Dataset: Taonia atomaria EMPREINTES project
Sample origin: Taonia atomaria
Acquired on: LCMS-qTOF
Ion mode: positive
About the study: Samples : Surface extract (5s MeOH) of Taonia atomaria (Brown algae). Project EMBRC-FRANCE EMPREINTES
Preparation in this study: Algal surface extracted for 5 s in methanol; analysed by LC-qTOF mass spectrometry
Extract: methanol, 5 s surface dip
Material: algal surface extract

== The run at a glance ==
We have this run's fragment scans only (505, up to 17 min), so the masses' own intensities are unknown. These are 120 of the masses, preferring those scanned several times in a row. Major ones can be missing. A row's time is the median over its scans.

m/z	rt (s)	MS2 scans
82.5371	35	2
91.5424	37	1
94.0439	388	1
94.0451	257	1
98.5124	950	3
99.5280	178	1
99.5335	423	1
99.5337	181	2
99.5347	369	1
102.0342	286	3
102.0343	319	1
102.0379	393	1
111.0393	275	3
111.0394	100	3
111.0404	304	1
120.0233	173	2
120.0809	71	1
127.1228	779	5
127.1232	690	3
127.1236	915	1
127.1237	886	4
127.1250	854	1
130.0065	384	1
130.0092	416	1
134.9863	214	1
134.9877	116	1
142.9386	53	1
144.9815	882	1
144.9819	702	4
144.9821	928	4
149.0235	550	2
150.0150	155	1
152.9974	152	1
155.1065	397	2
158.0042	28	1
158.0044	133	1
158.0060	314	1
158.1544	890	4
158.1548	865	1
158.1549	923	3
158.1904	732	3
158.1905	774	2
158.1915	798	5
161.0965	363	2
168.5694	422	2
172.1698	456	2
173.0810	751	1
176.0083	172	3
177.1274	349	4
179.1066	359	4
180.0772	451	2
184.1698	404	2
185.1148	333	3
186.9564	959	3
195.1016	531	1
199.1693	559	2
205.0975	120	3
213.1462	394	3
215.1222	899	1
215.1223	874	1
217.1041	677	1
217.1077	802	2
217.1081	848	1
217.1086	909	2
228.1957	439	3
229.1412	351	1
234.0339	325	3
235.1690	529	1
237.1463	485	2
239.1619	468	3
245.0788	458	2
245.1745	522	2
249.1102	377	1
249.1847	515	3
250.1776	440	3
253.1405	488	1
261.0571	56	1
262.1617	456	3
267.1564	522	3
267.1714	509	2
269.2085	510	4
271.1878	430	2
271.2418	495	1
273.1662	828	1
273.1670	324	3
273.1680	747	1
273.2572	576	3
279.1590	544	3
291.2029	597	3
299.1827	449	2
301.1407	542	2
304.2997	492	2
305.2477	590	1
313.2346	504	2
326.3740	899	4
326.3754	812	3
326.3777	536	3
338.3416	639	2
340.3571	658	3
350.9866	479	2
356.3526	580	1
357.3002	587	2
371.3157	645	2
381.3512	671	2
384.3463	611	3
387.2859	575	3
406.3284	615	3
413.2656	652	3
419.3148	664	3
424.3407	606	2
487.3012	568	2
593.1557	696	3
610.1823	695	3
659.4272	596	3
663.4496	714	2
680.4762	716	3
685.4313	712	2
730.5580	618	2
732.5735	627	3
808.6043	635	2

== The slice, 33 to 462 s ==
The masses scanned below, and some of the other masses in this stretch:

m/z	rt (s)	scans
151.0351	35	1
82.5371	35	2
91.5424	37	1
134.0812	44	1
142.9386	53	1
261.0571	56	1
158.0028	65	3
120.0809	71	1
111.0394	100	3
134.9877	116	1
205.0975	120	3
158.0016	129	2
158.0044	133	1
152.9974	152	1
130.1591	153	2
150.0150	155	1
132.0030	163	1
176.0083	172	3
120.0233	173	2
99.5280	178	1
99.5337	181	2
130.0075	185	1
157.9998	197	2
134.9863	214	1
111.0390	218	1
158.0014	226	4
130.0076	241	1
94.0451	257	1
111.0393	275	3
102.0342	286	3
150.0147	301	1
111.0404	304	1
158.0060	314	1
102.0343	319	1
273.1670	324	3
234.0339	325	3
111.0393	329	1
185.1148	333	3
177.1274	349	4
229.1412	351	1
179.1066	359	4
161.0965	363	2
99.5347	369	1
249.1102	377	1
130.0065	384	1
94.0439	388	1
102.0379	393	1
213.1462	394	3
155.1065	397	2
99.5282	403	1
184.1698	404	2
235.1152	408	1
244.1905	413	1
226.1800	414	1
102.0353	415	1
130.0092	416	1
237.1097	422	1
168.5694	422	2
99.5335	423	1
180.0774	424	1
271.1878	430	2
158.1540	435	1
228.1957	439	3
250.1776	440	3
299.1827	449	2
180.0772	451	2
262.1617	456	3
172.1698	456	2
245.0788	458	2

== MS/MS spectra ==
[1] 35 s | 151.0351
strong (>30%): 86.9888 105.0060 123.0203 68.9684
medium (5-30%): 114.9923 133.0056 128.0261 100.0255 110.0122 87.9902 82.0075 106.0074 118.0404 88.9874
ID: Probably not a sample metabolite as such: magnesium adduct ion, MgC5H7N2O2+. A better scan would help confirm this.

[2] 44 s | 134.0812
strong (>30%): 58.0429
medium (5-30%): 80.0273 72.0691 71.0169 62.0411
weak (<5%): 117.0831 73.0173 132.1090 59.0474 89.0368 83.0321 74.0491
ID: Best ion formula, uncertain: C5H12NO3+. A better scan would help confirm this. Some main peaks are unassigned, so the spectrum may be mixed.

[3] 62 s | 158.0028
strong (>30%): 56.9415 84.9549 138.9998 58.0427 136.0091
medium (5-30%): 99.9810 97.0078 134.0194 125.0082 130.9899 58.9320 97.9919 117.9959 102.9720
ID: No annotation.

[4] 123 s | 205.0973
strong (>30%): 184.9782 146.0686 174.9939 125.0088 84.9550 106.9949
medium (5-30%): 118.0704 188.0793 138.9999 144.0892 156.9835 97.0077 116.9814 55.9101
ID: Likely formula C11H12N2O2 ([M+H]+, ion C11H13N2O2+). Some main peaks are unassigned, so the spectrum may be mixed.

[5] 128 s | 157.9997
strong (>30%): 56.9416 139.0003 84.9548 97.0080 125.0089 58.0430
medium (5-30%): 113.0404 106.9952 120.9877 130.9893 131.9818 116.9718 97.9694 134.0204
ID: Probably not a sample metabolite as such: calcium adduct ion, CaC6H7ONa+. A better scan would help confirm this.

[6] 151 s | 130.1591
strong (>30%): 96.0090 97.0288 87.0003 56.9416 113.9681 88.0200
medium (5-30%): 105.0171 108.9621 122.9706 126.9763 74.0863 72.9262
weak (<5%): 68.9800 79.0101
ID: Best ion formula, uncertain: C8H20N+. This spectrum alone may not be enough to confirm it. Some main peaks are unassigned, so the spectrum may be mixed.

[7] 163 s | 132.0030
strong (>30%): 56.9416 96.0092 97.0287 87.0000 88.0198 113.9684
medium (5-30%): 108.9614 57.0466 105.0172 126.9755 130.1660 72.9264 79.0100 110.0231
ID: No confident match or formula.

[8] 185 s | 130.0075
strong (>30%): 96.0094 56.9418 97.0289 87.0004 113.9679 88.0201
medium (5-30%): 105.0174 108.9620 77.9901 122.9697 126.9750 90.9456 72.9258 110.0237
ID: Not annotated.

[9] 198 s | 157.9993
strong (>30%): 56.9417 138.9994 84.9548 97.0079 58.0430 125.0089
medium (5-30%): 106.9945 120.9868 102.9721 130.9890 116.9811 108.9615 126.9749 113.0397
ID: Precursor loses HCN to 130.9890.

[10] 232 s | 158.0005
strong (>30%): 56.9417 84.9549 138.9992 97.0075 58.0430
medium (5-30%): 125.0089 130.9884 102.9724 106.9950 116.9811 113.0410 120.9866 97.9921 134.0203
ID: Probably not a sample metabolite as such: calcium adduct ion, CaC6H7ONa+. A better scan would help confirm this.

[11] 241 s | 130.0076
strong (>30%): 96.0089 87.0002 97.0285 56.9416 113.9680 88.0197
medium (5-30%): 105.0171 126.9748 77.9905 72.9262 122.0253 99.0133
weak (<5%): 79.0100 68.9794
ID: No annotation.

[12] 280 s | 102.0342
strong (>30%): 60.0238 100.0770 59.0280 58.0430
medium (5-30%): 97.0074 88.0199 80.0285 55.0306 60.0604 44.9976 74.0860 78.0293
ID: Precursor loses C2H2O to 60.0238, HNCO to 59.0280.

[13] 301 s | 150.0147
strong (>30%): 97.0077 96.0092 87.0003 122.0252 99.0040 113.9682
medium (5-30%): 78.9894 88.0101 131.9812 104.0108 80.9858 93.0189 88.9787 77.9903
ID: Precursor loses CH2O2 to 104.0108.

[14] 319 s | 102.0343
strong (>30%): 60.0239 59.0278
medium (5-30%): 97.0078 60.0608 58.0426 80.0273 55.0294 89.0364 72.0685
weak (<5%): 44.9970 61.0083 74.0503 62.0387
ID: Precursor loses C2H2O to 60.0239.

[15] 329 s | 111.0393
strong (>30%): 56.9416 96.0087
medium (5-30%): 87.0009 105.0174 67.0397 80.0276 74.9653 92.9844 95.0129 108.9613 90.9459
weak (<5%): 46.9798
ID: No confident match or formula.

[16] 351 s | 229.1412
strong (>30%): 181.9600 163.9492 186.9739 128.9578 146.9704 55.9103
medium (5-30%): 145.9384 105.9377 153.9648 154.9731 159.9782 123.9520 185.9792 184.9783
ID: Likely inorganic or metal-containing ion. A better scan would help confirm this.

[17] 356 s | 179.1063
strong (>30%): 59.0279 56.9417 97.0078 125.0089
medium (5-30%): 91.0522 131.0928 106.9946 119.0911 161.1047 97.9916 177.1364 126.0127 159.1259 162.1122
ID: Composition C11H15O2+; not identified further. A better scan would help confirm this. Some main peaks are unassigned, so the spectrum may be mixed.

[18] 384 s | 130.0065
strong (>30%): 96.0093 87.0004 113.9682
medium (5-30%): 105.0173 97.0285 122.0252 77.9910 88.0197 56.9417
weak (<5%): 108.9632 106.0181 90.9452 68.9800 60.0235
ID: Precursor loses HNCO to 87.0004.

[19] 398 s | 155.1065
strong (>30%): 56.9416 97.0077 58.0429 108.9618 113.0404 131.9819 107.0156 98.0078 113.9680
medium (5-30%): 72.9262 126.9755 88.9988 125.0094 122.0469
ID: Best ion formula, uncertain: C9H15O2+. A better scan would help confirm this. Some main peaks are unassigned, so the spectrum may be mixed.

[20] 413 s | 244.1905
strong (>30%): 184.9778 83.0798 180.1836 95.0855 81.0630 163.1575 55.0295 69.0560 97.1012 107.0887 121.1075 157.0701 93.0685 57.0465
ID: Likely formula C13H25NO3 ([M+H]+, ion C13H26NO3+). Some main peaks are unassigned, so the spectrum may be mixed.

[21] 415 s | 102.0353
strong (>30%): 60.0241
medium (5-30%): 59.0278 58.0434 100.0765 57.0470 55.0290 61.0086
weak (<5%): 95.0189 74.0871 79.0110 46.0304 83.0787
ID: No confident match or formula.

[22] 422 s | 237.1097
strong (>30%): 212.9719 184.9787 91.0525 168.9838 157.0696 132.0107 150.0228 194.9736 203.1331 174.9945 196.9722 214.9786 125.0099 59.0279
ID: Precursor loses C6H10O4 to 91.0525.

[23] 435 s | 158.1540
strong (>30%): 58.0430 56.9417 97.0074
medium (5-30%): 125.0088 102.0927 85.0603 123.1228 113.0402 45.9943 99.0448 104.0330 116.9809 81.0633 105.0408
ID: Precursor loses C4H8 to 102.0927.

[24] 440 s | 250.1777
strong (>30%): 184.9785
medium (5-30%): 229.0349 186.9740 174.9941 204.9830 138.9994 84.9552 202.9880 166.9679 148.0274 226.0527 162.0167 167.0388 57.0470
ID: Best ion formula, uncertain: C13H25NNaO2+. Another ion of the same compound would help confirm this. Some main peaks are unassigned, so the spectrum may be mixed.

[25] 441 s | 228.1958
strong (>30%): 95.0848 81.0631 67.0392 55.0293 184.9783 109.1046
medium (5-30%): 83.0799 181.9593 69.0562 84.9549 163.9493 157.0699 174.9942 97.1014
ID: Best ion formula, uncertain: C13H26NO2+. Some main peaks are unassigned, so the spectrum may be mixed.

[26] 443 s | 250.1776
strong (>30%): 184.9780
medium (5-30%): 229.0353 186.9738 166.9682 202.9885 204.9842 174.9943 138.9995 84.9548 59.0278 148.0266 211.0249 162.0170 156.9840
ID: Best ion formula, uncertain: C13H25NNaO2+. Another ion of the same compound would help confirm this. Some main peaks are unassigned, so the spectrum may be mixed.

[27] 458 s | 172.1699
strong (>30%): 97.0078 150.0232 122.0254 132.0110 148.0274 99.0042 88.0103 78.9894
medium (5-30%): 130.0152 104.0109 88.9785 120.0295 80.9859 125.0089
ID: Best ion formula, uncertain: C10H22NO+. Some main peaks are unassigned, so the spectrum may be mixed.

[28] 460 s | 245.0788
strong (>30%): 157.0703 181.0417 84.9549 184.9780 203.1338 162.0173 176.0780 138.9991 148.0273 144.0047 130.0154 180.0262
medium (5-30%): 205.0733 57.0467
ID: Best ion formula, uncertain: C12H14NaO4+. A better scan would help confirm this. Some main peaks are unassigned, so the spectrum may be mixed.

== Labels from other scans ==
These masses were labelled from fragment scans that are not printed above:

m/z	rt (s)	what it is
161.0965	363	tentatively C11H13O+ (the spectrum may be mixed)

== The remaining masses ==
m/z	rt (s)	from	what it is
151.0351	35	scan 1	probably a magnesium adduct ion
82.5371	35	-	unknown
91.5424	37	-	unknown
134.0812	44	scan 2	tentatively C5H12NO3+ (the spectrum may be mixed)
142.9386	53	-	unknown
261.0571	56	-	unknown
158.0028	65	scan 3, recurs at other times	unknown (perhaps background, or a peak's tail)
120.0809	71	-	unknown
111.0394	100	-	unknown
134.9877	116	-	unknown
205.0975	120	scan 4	probably C11H12N2O2 [M+H]+ (the spectrum may be mixed)
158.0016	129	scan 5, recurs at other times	probably a calcium adduct ion (perhaps background, or a peak's tail)
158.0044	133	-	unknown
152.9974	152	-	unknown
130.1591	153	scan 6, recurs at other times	tentatively C8H20N+ (the spectrum may be mixed) (perhaps background, or a peak's tail)
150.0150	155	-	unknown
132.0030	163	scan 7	unknown
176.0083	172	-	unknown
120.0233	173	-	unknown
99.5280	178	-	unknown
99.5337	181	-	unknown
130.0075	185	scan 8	unknown
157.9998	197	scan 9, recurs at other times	unknown (perhaps background, or a peak's tail)
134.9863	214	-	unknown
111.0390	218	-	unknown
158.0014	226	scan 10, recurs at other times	probably a calcium adduct ion (perhaps background, or a peak's tail)
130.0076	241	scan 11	unknown
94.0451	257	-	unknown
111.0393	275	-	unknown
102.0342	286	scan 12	unknown
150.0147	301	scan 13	unknown
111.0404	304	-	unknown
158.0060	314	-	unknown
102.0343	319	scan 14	unknown
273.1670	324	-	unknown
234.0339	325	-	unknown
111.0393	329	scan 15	unknown
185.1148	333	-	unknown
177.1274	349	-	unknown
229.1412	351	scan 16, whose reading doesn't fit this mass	unknown
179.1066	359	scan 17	probably C11H15O2+ (the spectrum may be mixed)
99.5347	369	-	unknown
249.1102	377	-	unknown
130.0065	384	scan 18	unknown
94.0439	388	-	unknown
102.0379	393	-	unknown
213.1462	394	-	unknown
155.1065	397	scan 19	tentatively C9H15O2+ (the spectrum may be mixed)
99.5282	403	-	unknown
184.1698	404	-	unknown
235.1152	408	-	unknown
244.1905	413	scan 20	probably C13H25NO3 [M+H]+ (the spectrum may be mixed)
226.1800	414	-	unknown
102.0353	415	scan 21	unknown
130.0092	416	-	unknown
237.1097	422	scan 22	unknown
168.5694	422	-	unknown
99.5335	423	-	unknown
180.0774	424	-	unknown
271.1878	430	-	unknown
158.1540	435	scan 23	unknown
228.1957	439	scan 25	tentatively C13H26NO2+ (the spectrum may be mixed)
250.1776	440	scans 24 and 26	tentatively C13H25NNaO2+ (the spectrum may be mixed)
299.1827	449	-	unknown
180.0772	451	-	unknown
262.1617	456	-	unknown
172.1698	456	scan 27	tentatively C10H22NO+ (the spectrum may be mixed)
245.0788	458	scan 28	tentatively C12H14NaO4+ (the spectrum may be mixed)